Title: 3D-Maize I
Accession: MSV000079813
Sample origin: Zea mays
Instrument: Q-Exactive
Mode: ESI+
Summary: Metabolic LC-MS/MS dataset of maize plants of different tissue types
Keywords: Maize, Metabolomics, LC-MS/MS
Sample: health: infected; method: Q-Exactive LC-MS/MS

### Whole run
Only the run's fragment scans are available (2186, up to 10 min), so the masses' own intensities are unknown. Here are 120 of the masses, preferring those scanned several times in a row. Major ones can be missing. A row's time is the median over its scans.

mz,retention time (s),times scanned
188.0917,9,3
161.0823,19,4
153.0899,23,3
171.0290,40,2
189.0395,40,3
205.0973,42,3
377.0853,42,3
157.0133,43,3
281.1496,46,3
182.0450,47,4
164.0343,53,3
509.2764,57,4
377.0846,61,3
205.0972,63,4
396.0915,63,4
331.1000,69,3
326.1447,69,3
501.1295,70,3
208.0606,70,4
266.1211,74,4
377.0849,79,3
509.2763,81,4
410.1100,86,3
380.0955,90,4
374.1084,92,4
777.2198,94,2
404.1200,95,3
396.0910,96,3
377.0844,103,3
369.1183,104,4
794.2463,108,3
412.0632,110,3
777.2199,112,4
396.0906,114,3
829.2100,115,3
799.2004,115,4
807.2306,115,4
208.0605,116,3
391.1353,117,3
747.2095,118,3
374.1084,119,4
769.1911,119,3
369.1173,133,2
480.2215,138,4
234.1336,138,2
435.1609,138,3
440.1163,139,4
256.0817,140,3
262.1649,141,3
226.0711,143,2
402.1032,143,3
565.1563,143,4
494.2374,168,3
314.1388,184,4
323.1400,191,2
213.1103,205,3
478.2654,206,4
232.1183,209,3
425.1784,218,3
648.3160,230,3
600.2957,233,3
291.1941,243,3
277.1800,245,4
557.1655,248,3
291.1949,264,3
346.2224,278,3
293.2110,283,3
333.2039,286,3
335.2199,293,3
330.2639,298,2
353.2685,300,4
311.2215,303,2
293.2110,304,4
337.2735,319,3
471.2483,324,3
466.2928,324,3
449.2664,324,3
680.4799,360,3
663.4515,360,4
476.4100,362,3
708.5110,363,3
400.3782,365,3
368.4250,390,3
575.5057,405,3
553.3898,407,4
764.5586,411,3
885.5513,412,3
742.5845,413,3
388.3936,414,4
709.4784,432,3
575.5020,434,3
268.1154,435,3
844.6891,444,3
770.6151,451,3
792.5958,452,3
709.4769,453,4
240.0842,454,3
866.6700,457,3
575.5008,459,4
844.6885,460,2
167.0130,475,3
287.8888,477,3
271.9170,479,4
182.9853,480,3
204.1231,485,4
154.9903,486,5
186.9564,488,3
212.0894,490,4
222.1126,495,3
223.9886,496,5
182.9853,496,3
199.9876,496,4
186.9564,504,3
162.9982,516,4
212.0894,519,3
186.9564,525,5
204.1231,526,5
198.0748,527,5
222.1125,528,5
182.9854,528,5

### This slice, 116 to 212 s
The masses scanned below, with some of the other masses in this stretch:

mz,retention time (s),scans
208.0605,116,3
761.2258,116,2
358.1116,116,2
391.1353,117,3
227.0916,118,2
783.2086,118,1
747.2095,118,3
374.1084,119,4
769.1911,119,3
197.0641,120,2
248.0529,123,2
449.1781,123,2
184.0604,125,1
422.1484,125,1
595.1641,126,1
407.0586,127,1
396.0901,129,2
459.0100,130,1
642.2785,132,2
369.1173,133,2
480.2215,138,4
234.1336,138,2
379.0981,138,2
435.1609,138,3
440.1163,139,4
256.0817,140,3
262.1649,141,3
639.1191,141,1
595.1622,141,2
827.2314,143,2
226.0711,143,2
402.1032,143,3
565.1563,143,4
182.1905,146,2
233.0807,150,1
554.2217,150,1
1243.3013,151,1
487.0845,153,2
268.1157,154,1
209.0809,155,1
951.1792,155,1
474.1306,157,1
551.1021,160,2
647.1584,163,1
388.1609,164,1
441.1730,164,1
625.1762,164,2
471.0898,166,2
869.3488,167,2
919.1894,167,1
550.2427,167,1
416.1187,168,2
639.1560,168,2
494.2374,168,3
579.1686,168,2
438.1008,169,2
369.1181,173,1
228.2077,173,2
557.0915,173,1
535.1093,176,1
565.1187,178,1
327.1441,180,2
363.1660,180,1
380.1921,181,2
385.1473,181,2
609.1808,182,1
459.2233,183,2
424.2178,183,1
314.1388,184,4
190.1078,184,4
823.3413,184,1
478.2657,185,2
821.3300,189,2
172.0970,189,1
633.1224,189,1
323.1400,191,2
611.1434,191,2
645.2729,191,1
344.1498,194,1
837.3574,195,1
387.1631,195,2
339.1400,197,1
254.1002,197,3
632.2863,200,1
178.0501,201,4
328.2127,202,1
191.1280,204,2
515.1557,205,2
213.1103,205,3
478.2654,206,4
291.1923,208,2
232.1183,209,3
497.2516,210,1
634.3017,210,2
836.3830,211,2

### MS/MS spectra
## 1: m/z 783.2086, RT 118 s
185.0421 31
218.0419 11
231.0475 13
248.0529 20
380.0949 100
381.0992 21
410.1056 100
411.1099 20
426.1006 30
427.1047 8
Tentative composition C31H40N2NaO20+. This ion alone may not settle the call. Confidence 0.51.
Fragment ions:
- m/z 185.0421 C6H10NaO5+
- m/z 218.0419 C9H9NNaO4+
- m/z 231.0475 C7H12NaO7+
- m/z 248.0529 C10H11NNaO5+
- m/z 380.0949 C15H19NNaO9+
- m/z 410.1056 C16H21NNaO10+
- m/z 426.1006 C16H21NNaO11+

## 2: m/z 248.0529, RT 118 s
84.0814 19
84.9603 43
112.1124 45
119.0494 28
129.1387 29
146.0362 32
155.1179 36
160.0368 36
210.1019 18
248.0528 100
Composition C10H11NNaO5+; not identified further. This ion alone may not settle the call.

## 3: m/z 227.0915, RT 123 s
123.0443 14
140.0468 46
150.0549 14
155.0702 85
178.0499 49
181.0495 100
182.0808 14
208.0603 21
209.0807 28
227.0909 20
Likely formula C11H14O5 ([M+H]+, ion C11H15O5+). Confidence 0.92. Likely class: Organooxygen compounds.
Candidates for C11H14O5 [M+H]+, with the chance of each:
- COc1cc(C(=O)CCO)cc(OC)c1O, p=0.48
- not listed, p=0.52
Fragment ions:
- m/z 123.0443 C7H7O2+ (C4H8O3 lost)
- m/z 140.0468 C7H8O3+•
- m/z 155.0702 C8H11O3+ (C3H4O2 lost)
- m/z 181.0495 C9H9O4+ (C2H6O lost)
- m/z 209.0807 C11H13O4+ (H2O lost)
- m/z 227.0909 C11H15O5+ (precursor)

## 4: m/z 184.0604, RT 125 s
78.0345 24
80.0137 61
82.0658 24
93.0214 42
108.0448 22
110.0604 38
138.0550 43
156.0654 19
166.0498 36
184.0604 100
Likely formula C8H9NO4 ([M+H]+, ion C8H10NO4+). Confidence 0.99. Likely class: Pyridines and derivatives.
Candidates for C8H9NO4 [M+H]+, with the chance of each:
- 3,6-dimethoxypyridine-2-carboxylic acid, COc1ccc(OC)c(C(=O)O)n1, p=0.11
- not listed, p=0.89
Fragment ions:
- m/z 78.0345 C5H4N+ (C3H6O4 lost)
- m/z 80.0137 C4H2NO+ (C4H8O3 lost)
- m/z 82.0658 C5H8N+ (C3H2O4 lost)
- m/z 93.0214 C5H3NO+•
- m/z 108.0448 C6H6NO+ (C2H4O3 lost)
- m/z 110.0604 C6H8NO+ (C2H2O3 lost)
- m/z 138.0550 C7H8NO2+ (CH2O2 lost)
- m/z 156.0654 C7H10NO3+ (CO lost)
- m/z 166.0498 C8H8NO3+ (H2O lost)
- m/z 184.0604 C8H10NO4+ (precursor)

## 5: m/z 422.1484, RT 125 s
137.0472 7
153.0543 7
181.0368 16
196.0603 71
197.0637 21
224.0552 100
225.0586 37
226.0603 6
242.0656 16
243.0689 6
Tentatively COc1ccc2c(c1OC)OC(OC1OC(CO)C(O)C(O)C1O)C(=O)N2O or a related isomer (C16H21NO11, [M+NH4]+). What was isolated is the M+1 isotope of that ion. Confidence 0.61.

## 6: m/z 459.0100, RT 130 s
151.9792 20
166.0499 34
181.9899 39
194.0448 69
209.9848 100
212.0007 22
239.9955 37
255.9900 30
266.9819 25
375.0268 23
No confident match or formula.

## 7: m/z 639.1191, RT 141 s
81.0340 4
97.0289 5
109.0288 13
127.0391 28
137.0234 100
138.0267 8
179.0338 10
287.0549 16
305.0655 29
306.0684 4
Tentative composition C27H27O18+. Confidence 0.83.
Fragment ions:
- m/z 81.0340 C5H5O+
- m/z 97.0289 C5H5O2+
- m/z 109.0288 C6H5O2+
- m/z 127.0391 C6H7O3+
- m/z 137.0234 C7H5O3+
- m/z 179.0338 C9H7O4+
- m/z 287.0549 C15H11O6+
- m/z 305.0655 C15H13O7+

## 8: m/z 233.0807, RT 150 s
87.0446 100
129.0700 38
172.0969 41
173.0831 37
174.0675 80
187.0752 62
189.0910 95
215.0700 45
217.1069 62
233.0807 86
Composition C13H13O4+; not identified further. Confidence 0.99.
Fragment ions:
- m/z 87.0446 C4H7O2+ (C9H6O2 lost)
- m/z 129.0700 C10H9+ (C3H4O4 lost)
- m/z 174.0675 C11H10O2+•
- m/z 187.0752 C12H11O2+ (CH2O2 lost)
- m/z 189.0910 C12H13O2+ (CO2 lost)
- m/z 215.0700 C13H11O3+ (H2O lost)
- m/z 233.0807 C13H13O4+ (precursor)

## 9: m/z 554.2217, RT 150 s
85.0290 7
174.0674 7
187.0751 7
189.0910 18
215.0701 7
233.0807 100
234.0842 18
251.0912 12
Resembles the [M+NH4]+ spectrum of Isolariciresinol 9'-O-glucoside (COc1cc(C2c3cc(O)c(OC)cc3CC(CO)C2COC2OC(CO)C(O)C(O)C2O)ccc1O, m/z 540.2439); the precursor differs by +O -H2. Ion C26H36NO12+, neutral C26H32O12. Likely change: CH2 oxidized to a carbonyl. The scaffold is a hypothesis.
Fragment ions:
- m/z 187.0751 C12H11O2+
- m/z 189.0910 C12H13O2+
- m/z 215.0701 C13H11O3+
- m/z 233.0807 C13H13O4+
- m/z 251.0912 C13H15O5+

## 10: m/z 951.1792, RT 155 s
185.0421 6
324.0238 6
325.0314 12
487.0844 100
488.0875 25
Composition C42H40NaO24+; not identified further. Confidence 0.98. Likely class: Flavonoids.
Fragment ions:
- m/z 185.0421 C6H10NaO5+
- m/z 325.0314 C15H10NaO7+

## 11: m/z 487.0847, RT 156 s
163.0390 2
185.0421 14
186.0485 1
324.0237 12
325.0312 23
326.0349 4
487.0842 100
Composition C21H20NaO12+; not identified further. Confidence 1.00. Likely class: Flavonoids.
Fragment ions:
- m/z 163.0390 C9H7O3+
- m/z 185.0421 C6H10NaO5+
- m/z 324.0237 C15H9NaO7+•
- m/z 325.0312 C15H10NaO7+ (C6H10O5 lost)
- m/z 487.0842 C21H20NaO12+ (precursor)

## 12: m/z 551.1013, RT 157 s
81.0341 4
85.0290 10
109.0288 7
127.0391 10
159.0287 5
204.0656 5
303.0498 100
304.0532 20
Likely formula C24H22O15 ([M+H]+, ion C24H23O15+). Confidence 0.97. Likely class: Flavonoids.
Fragment ions:
- m/z 81.0341 C5H5O+
- m/z 85.0290 C4H5O2+
- m/z 109.0288 C6H5O2+
- m/z 127.0391 C6H7O3+
- m/z 159.0287 C6H7O5+
- m/z 303.0498 C15H11O7+

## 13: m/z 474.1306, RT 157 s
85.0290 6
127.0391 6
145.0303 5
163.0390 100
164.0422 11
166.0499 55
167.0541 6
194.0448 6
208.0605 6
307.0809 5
Likely metal adduct ion. Confidence 0.51.

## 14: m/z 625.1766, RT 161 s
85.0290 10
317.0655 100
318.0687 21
C28H32O16, seen as [M+H]+. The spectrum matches isorhamnetin-3-O-rutinoside, C1(O)C(Oc2c(-c3ccc(O)c(OC)c3)oc3cc(O)cc(O)c3c2=O)OC(COC2OC(C)C(O)C(O)C2O)C(O)C1O (MSI level 2). Could also be Isorhamnetin 3-O-neohesperidoside (COc1cc(-c2oc3cc(O)cc(O)c3c(=O)c2OC2OC(CO)C(O)C(O)C2OC2OC(C)C(O)C(O)C2O)ccc1O).
Fragment ions:
- m/z 85.0290 C4H5O2+
- m/z 317.0655 C16H13O7+

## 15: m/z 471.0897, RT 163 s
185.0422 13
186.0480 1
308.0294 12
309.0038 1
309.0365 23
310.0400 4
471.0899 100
Likely Kaempferol-3-O-glucoside, O=c1c(OC2OC(CO)C(O)C(O)C2O)c(-c2ccc(O)cc2)oc2cc(O)cc(O)c12 or a close isomer (C21H20O11, [M+Na]+). Confidence 0.82.
Fragment ions:
- m/z 185.0422 C6H10NaO5+
- m/z 308.0294 C15H9NaO6+•
- m/z 309.0365 C15H10NaO6+ (C6H10O5 lost)
- m/z 471.0899 C21H20NaO11+ (precursor)

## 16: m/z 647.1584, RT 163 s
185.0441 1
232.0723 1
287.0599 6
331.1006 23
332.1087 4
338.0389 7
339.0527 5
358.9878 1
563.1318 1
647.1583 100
Appears at about the same time as scan 14, and together they fit one molecule, C28H32O16, as [M+H]+ there and [M+Na]+ here. [M+Na]+ of C28H32O16: isorhamnetin-3-O-rutinoside, COc1cc(-c2oc3cc(O)cc(O)c3c(=O)c2OC2OC(COC3OC(C)C(O)C(O)C3O)C(O)C(O)C2O)ccc1O, or an isomer much like it. Confidence 0.96. Likely class: Flavonoids.
Candidates for C28H32O16 [M+Na]+, with the chance of each:
- isorhamnetin-3-O-rutinoside, COc1cc(-c2oc3cc(O)cc(O)c3c(=O)c2OC2OC(COC3OC(C)C(O)C(O)C3O)C(O)C(O)C2O)ccc1O, p=0.22
- Isorhamnetin 3-O-neohesperidoside, COc1cc(-c2oc3cc(O)cc(O)c3c(=O)c2OC2OC(CO)C(O)C(O)C2OC2OC(C)C(O)C(O)C2O)ccc1O, p=0.10
- Tamarixetin 3-robinobioside, COc1ccc(-c2oc3cc(O)cc(O)c3c(=O)c2OC2OC(COC3OC(C)C(O)C(O)C3O)C(O)C(O)C2O)cc1O, p=0.08
- 7-O-Methylrutin, COc1cc(O)c2c(=O)c(OC3OC(COC4OC(C)C(O)C(O)C4O)C(O)C(O)C3O)c(-c3ccc(O)c(O)c3)oc2c1, p=0.07
- COc1cc(-c2oc3cc(O)cc(O)c3c(=O)c2OC2OC(CO)C(OC3OC(C)C(O)C(O)C3O)C(O)C2O)ccc1O, p=0.03
- not listed, p=0.50
Fragment ions:
- m/z 185.0441 C8H9O5+
- m/z 331.1006 C12H20NaO9+
- m/z 338.0389 C16H11NaO7+•
- m/z 339.0527 C9H16NaO12+
- m/z 647.1583 C28H32NaO16+ (precursor)

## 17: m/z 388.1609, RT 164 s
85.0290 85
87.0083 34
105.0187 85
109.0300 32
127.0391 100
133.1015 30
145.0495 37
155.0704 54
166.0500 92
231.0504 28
Composition C17H26NO9+; not identified further. Confidence 0.96.
Fragment ions:
- m/z 85.0290 C4H5O2+
- m/z 87.0083 C3H3O3+
- m/z 105.0187 C3H5O4+
- m/z 127.0391 C6H7O3+
- m/z 133.1015 C10H13+
- m/z 145.0495 C6H9O4+
- m/z 155.0704 C8H11O3+
- m/z 166.0500 C8H8NO3+
- m/z 231.0504 C9H11O7+ (C8H15NO2 lost)

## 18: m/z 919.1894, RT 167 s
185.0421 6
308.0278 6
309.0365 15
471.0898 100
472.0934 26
Comes out with scan 15, and the two masses fit one molecule, C21H20O11, as [M+Na]+ there and [2M+Na]+ here. The ion is then C42H40NaO22+.
Fragment ions:
- m/z 185.0421 C6H10NaO5+
- m/z 309.0365 C15H10NaO6+
- m/z 471.0898 C21H20NaO11+

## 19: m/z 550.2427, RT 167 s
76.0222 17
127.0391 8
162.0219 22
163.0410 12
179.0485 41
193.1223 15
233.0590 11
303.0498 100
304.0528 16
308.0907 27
Likely formula C23H39N3O10S ([M+H]+, ion C23H40N3O10S+). Confidence 0.93. Likely class: Carboxylic acids and derivatives.
Fragment ions:
- m/z 76.0222 C2H6NS+
- m/z 127.0391 C6H7O3+
- m/z 162.0219 C5H8NO3S+
- m/z 179.0485 C5H11N2O3S+
- m/z 193.1223 C12H17O2+
- m/z 233.0590 C8H13N2O4S+
- m/z 303.0498 C7H15N2O9S+
- m/z 308.0907 C10H18N3O6S+

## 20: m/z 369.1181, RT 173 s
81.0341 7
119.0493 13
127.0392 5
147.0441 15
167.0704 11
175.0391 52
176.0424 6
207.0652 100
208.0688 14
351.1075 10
Composition C17H21O9+; not identified further. Confidence 1.00.
Fragment ions:
- m/z 81.0341 C5H5O+
- m/z 119.0493 C8H7O+
- m/z 127.0392 C6H7O3+
- m/z 147.0441 C9H7O2+
- m/z 167.0704 C9H11O3+
- m/z 175.0391 C10H7O3+ (C7H14O6 lost)
- m/z 207.0652 C11H11O4+ (C6H10O5 lost)
- m/z 351.1075 C17H19O8+ (H2O lost)

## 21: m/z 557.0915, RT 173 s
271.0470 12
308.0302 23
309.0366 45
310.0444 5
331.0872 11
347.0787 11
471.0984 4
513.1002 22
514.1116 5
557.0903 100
Likely formula C24H22O14 ([M+Na]+, ion C24H22NaO14+). Confidence 0.94. Likely class: Flavonoids.
Candidates for C24H22O14 [M+Na]+, with the chance of each:
- UNII-Y21Y84KXUM, O=C(O)CC(=O)OCC1OC(Oc2c(-c3ccc(O)cc3)oc3cc(O)cc(O)c3c2=O)C(O)C(O)C1O, p=0.49
- O=C(O)CC(=O)OC1C(O)C(CO)OC(Oc2c(-c3ccc(O)cc3)oc3cc(O)cc(O)c3c2=O)C1O, p=0.13
- O=C(O)CC(=O)OC1C(CO)OC(Oc2c(-c3ccc(O)cc3)oc3cc(O)cc(O)c3c2=O)C(O)C1O, p=0.11
- not listed, p=0.27
Fragment ions:
- m/z 308.0302 C15H9NaO6+•
- m/z 309.0366 C15H10NaO6+
- m/z 310.0444 C15H11NaO6+•
- m/z 513.1002 C23H22NaO12+ (CO2 lost)
- m/z 557.0903 C24H22NaO14+ (precursor)

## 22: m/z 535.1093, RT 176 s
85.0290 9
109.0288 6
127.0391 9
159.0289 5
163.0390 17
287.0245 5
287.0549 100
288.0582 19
Elutes with scan 21, and the two masses fit one molecule, C24H22O14, as [M+Na]+ there and [M+H]+ here. Tentatively UNII-Y21Y84KXUM, O=C(O)CC(=O)OCC1OC(Oc2c(-c3ccc(O)cc3)oc3cc(O)cc(O)c3c2=O)C(O)C(O)C1O or a related isomer (C24H22O14, [M+H]+). Confidence 0.67.
Fragment ions:
- m/z 85.0290 C4H5O2+
- m/z 109.0288 C6H5O2+
- m/z 127.0391 C6H7O3+
- m/z 159.0289 C6H7O5+
- m/z 163.0390 C9H7O3+
- m/z 287.0245 C7H11O12+
- m/z 287.0549 C15H11O6+

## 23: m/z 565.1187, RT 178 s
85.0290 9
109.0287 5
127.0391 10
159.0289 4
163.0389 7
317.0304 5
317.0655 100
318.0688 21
[M+H]+ of C25H24O15: Isorhamnetin 3-(6''-malonylglucoside), COc1cc(-c2oc3cc(O)cc(O)c3c(=O)c2OC2OC(COC(=O)CC(=O)O)C(O)C(O)C2O)ccc1O, or an isomer much like it. Confidence 0.90. Likely class: Flavonoids.
Candidates for C25H24O15 [M+H]+, with the chance of each:
- Isorhamnetin 3-(6''-malonylglucoside), COc1cc(-c2oc3cc(O)cc(O)c3c(=O)c2OC2OC(COC(=O)CC(=O)O)C(O)C(O)C2O)ccc1O, p=0.48
- not listed, p=0.52
Fragment ions:
- m/z 85.0290 C4H5O2+
- m/z 109.0287 C6H5O2+
- m/z 127.0391 C6H7O3+
- m/z 159.0289 C6H7O5+
- m/z 163.0389 C9H7O3+
- m/z 317.0304 C15H9O8+
- m/z 317.0655 C16H13O7+

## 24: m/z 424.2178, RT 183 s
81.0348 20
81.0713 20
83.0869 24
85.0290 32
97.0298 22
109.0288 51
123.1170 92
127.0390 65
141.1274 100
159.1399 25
Tentative composition C18H34NO10+. This ion alone may not settle the call. Confidence 0.63.
Fragment ions:
- m/z 85.0290 C4H5O2+
- m/z 109.0288 C6H5O2+
- m/z 123.1170 C9H15+
- m/z 127.0390 C6H7O3+
- m/z 141.1274 C9H17O+

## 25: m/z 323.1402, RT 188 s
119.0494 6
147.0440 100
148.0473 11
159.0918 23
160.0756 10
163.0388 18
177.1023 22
Best structure, with high confidence: N-(p-Coumaroyl) serotonin, O=C(C=Cc1ccc(O)cc1)NCCc1c[nH]c2ccc(O)cc12 (C19H18N2O3, [M+H]+). Confidence 0.92.
Candidates for C19H18N2O3 [M+H]+, with the chance of each:
- N-(p-Coumaroyl) serotonin, O=C(C=Cc1ccc(O)cc1)NCCc1c[nH]c2ccc(O)cc12, p=0.92
- not listed, p=0.08
Fragment ions:
- m/z 119.0494 C8H7O+
- m/z 147.0440 C9H7O2+ coumaroyl acylium
- m/z 159.0918 C10H11N2+ (C9H8O3 lost)
- m/z 160.0756 C10H10NO+ (C9H9NO2 lost)
- m/z 163.0388 C9H7O3+ (C10H12N2 lost)
- m/z 177.1023 C10H13N2O+ (C9H6O2 lost)

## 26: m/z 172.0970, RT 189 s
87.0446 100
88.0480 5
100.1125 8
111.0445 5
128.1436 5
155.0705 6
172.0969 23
Composition C8H14NO3+; not identified further. Confidence 0.99.
Fragment ions:
- m/z 87.0446 C4H7O2+ (C4H7NO lost)
- m/z 100.1125 C6H14N+ (C2O3 lost)
- m/z 111.0445 C6H7O2+ (C2H7NO lost)
- m/z 155.0705 C8H11O3+ (NH3 lost)
- m/z 172.0969 C8H14NO3+ (precursor)

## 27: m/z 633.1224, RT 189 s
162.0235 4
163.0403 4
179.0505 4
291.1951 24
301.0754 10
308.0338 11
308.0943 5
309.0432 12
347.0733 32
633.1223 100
Tentative composition C30H26NaO14+.

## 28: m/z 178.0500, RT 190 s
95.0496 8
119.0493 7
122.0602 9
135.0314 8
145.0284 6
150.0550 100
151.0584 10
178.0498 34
Composition C9H8NO3+; not identified further. Confidence 1.00.
Fragment ions:
- m/z 95.0496 C6H7O+ (C3HNO2 lost)
- m/z 119.0493 C8H7O+ (CHNO2 lost)
- m/z 122.0602 C7H8NO+ (C2O2 lost)
- m/z 150.0550 C8H8NO2+ (CO lost)
- m/z 178.0498 C9H8NO3+ (precursor)

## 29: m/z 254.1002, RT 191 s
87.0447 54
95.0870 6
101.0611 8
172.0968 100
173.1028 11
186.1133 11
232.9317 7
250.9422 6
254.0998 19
Likely formula C10H17NO5 ([M+Na]+, ion C10H17NNaO5+). Confidence 0.91. Likely class: Carboxylic acids and derivatives. This ion alone may not settle the call.
Fragment ions:
- m/z 87.0447 C4H7O2+ (C6H10NNaO3 lost)
- m/z 172.0968 C8H14NO3+ (C2H3NaO2 lost)
- m/z 186.1133 C9H16NO3+ (CHNaO2 lost)
- m/z 254.0998 C10H17NNaO5+ (precursor)

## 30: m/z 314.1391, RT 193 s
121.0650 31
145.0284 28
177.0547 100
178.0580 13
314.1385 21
Neutral formula C18H19NO4 ([M+H]+); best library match feruloyltyramine, SMILES COc1cc(C=CC(O)=NCCc2ccc(O)cc2)ccc1O.
Fragment ions:
- m/z 121.0650 C8H9O+ (C10H11NO3 lost)
- m/z 145.0284 C9H5O2+ (C9H15NO2 lost)
- m/z 177.0547 C10H9O3+ (C8H11NO lost)
- m/z 314.1385 C18H20NO4+ (precursor)

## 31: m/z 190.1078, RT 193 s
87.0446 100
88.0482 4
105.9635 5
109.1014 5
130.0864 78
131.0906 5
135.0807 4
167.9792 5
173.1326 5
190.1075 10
Composition C8H16NO4+; not identified further. Confidence 1.00. Likely class: Carboxylic acids and derivatives.
Fragment ions:
- m/z 87.0446 C4H7O2+ (C4H9NO2 lost)
- m/z 130.0864 C6H12NO2+ (C2H4O2 lost)
- m/z 190.1075 C8H16NO4+ (precursor)

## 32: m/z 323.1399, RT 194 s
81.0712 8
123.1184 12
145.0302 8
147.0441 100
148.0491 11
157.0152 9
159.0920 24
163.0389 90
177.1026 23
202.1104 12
Tentative composition C19H19N2O3+. Confidence 0.77.
Candidates for C19H18N2O3 [M+H]+, with the chance of each:
- N-(p-Coumaroyl) serotonin, O=C(C=Cc1ccc(O)cc1)NCCc1c[nH]c2ccc(O)cc12, p=0.14
- O=C(C=Cc1ccc(O)c(O)c1)NCCc1c[nH]c2ccccc12, p=0.06
- not listed, p=0.80
Fragment ions:
- m/z 147.0441 C9H7O2+ (C10H12N2O lost)
- m/z 159.0920 C10H11N2+ (C9H8O3 lost)
- m/z 163.0389 C9H7O3+ (C10H12N2 lost)
- m/z 177.1026 C10H13N2O+ (C9H6O2 lost)
- m/z 202.1104 C12H14N2O+•

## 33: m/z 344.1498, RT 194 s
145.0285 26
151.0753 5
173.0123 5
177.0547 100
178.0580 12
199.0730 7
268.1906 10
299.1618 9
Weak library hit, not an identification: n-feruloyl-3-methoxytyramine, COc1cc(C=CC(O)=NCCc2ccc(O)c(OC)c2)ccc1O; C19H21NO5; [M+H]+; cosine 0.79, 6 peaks.

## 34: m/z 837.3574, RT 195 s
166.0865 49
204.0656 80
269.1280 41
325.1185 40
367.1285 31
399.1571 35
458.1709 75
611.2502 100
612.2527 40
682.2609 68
Not annotated.

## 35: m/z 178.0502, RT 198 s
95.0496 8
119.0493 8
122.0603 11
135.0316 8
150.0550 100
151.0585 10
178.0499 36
Composition C9H8NO3+; not identified further. Confidence 1.00.
Fragment ions:
- m/z 95.0496 C6H7O+ (C3HNO2 lost)
- m/z 119.0493 C8H7O+ (CHNO2 lost)
- m/z 122.0603 C7H8NO+ (C2O2 lost)
- m/z 150.0550 C8H8NO2+ (CO lost)
- m/z 178.0499 C9H8NO3+ (precursor)

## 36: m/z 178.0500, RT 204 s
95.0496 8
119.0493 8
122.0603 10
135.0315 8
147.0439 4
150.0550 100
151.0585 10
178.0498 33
Composition C9H8NO3+; not identified further. Confidence 1.00.
Fragment ions:
- m/z 95.0496 C6H7O+ (C3HNO2 lost)
- m/z 119.0493 C8H7O+ (CHNO2 lost)
- m/z 122.0603 C7H8NO+ (C2O2 lost)
- m/z 150.0550 C8H8NO2+ (CO lost)
- m/z 178.0498 C9H8NO3+ (precursor)

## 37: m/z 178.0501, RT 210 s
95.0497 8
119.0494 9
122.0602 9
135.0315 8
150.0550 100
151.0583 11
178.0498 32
Composition C9H8NO3+; not identified further. Confidence 1.00.
Fragment ions:
- m/z 95.0497 C6H7O+ (C3HNO2 lost)
- m/z 119.0494 C8H7O+ (CHNO2 lost)
- m/z 122.0602 C7H8NO+ (C2O2 lost)
- m/z 150.0550 C8H8NO2+ (CO lost)
- m/z 178.0498 C9H8NO3+ (precursor)

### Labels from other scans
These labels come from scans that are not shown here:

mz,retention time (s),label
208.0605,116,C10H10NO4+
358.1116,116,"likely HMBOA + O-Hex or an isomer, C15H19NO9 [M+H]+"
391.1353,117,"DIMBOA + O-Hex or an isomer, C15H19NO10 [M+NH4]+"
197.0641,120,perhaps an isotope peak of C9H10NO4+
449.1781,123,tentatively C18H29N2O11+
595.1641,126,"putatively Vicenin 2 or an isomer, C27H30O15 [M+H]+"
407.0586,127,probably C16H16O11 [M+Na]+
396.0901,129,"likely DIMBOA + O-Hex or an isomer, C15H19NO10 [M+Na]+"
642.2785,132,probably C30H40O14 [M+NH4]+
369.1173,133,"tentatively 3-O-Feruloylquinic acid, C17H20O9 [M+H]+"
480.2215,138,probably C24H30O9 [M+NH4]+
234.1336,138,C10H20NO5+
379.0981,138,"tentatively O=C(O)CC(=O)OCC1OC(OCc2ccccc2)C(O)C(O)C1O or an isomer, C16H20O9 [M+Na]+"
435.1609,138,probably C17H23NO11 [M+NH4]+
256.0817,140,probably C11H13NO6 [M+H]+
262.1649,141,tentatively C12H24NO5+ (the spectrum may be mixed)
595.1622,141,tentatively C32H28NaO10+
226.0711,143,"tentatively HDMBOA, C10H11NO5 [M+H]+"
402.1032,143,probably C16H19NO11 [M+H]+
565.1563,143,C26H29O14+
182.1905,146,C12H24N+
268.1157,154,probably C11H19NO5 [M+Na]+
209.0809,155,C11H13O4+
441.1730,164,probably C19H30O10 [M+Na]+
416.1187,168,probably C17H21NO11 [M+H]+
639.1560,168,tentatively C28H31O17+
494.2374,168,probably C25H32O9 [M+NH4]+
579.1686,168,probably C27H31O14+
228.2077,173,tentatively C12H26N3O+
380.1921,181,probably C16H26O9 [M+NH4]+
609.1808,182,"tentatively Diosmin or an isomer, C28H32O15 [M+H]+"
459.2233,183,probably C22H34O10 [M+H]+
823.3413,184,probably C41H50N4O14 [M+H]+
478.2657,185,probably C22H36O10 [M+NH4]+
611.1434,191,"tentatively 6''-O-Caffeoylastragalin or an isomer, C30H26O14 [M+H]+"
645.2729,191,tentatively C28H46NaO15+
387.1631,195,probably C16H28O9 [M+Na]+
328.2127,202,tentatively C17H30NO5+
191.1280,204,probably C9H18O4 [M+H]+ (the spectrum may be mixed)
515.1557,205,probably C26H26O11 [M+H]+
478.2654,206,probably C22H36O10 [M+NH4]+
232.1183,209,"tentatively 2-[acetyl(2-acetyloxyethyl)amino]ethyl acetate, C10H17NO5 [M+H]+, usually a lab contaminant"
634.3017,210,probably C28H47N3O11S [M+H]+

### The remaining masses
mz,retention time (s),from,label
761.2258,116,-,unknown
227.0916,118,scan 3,probably C11H14O5 [M+H]+
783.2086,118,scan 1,tentatively C31H40N2NaO20+
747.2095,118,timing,probably [2M+H]+ of the molecule that gives 391.1353 (DIMBOA + O-Hex or an isomer)
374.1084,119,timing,probably [M+H]+ of the molecule that gives 391.1353 (DIMBOA + O-Hex or an isomer)
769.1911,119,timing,probably [2M+Na]+ of the molecule that gives 391.1353 (DIMBOA + O-Hex or an isomer)
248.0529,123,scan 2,probably C10H11NNaO5+
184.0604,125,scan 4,probably C8H9NO4 [M+H]+
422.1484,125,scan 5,perhaps an isotope peak of C16H25N2O11+
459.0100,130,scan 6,unknown
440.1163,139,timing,probably [M+Na]+ of the molecule that gives 435.1609 (C17H23NO11)
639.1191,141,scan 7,tentatively C27H27O18+
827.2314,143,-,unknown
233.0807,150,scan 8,C13H13O4+
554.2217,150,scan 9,probably C26H32O12 [M+NH4]+
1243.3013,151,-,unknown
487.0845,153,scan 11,C21H20NaO12+
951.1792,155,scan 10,C42H40NaO24+
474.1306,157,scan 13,probably a metal adduct ion
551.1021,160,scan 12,probably C24H22O15 [M+H]+
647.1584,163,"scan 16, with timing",probably [M+Na]+ of the molecule that gives 625.1762 (putatively isorhamnetin-3-O-rutinoside or an isomer)
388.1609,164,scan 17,C17H26NO9+
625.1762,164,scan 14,"putatively isorhamnetin-3-O-rutinoside or an isomer, C28H32O16 [M+H]+"
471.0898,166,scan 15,"likely Kaempferol-3-O-glucoside or an isomer, C21H20O11 [M+Na]+"
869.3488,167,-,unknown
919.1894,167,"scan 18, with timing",probably [2M+Na]+ of the molecule that gives 471.0898 (likely Kaempferol-3-O-glucoside or an isomer)
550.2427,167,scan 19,probably C23H39N3O10S [M+H]+
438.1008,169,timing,probably [M+Na]+ of the molecule that gives 416.1187 (C17H21NO11)
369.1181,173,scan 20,C17H21O9+
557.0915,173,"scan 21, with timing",probably [M+Na]+ of the molecule that gives 535.1093 (tentatively UNII-Y21Y84KXUM or an isomer)
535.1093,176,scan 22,"tentatively UNII-Y21Y84KXUM or an isomer, C24H22O14 [M+H]+"
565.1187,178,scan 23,"Isorhamnetin 3-(6''-malonylglucoside) or an isomer, C25H24O15 [M+H]+"
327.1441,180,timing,probably [M+H-2H2O]+ of the molecule that gives 380.1921 (C16H26O9)
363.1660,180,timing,probably [M+H]+ of the molecule that gives 380.1921 (C16H26O9)
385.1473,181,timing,probably [M+Na]+ of the molecule that gives 380.1921 (C16H26O9)
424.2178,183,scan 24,tentatively C18H34NO10+
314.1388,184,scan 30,"putatively feruloyltyramine, C18H19NO4 [M+H]+"
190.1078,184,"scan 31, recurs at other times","C8H16NO4+ (perhaps background, or a peak's tail)"
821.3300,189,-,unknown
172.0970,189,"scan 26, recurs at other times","C8H14NO3+ (perhaps background, or a peak's tail)"
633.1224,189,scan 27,tentatively C30H26NaO14+
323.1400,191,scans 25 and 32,"N-(p-Coumaroyl) serotonin, C19H18N2O3 [M+H]+"
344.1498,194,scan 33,unknown
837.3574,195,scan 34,unknown
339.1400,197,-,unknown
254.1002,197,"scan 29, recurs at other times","probably C10H17NO5 [M+Na]+ (perhaps background, or a peak's tail)"
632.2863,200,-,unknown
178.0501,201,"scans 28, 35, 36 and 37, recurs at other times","C9H8NO3+ (perhaps background, or a peak's tail)"
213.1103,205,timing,probably [M+Na]+ of the molecule that gives 191.1280 (C9H18O4)
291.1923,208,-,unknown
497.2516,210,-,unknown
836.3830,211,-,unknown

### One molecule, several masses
- At 117 s, 4 masses probably come from one molecule, DIMBOA + O-Hex or an isomer (C15H19NO10): 391.1353 [M+NH4]+, 374.1084 [M+H]+, 747.2095 [2M+H]+ and 769.1911 [2M+Na]+.
- At 138 s, 2 masses probably come from one molecule, C17H23NO11: 435.1609 [M+NH4]+ and 440.1163 [M+Na]+.
- At 164 s, 2 masses probably come from one molecule, putatively isorhamnetin-3-O-rutinoside or an isomer (C28H32O16): 625.1762 [M+H]+ and 647.1584 [M+Na]+.
- At 166 s, 2 masses probably come from one molecule, likely Kaempferol-3-O-glucoside or an isomer (C21H20O11): 471.0898 [M+Na]+ and 919.1894 [2M+Na]+.
- At 168 s, 2 masses probably come from one molecule, C17H21NO11: 416.1187 [M+H]+ and 438.1008 [M+Na]+.
- At 176 s, 2 masses probably come from one molecule, tentatively UNII-Y21Y84KXUM or an isomer (C24H22O14): 535.1093 [M+H]+ and 557.0915 [M+Na]+.
- At 181 s, 4 masses probably come from one molecule, C16H26O9: 380.1921 [M+NH4]+, 363.1660 [M+H]+, 385.1473 [M+Na]+ and 327.1441 [M+H-2H2O]+.
- At 204 s, 2 masses probably come from one molecule, C9H18O4: 191.1280 [M+H]+ and 213.1103 [M+Na]+.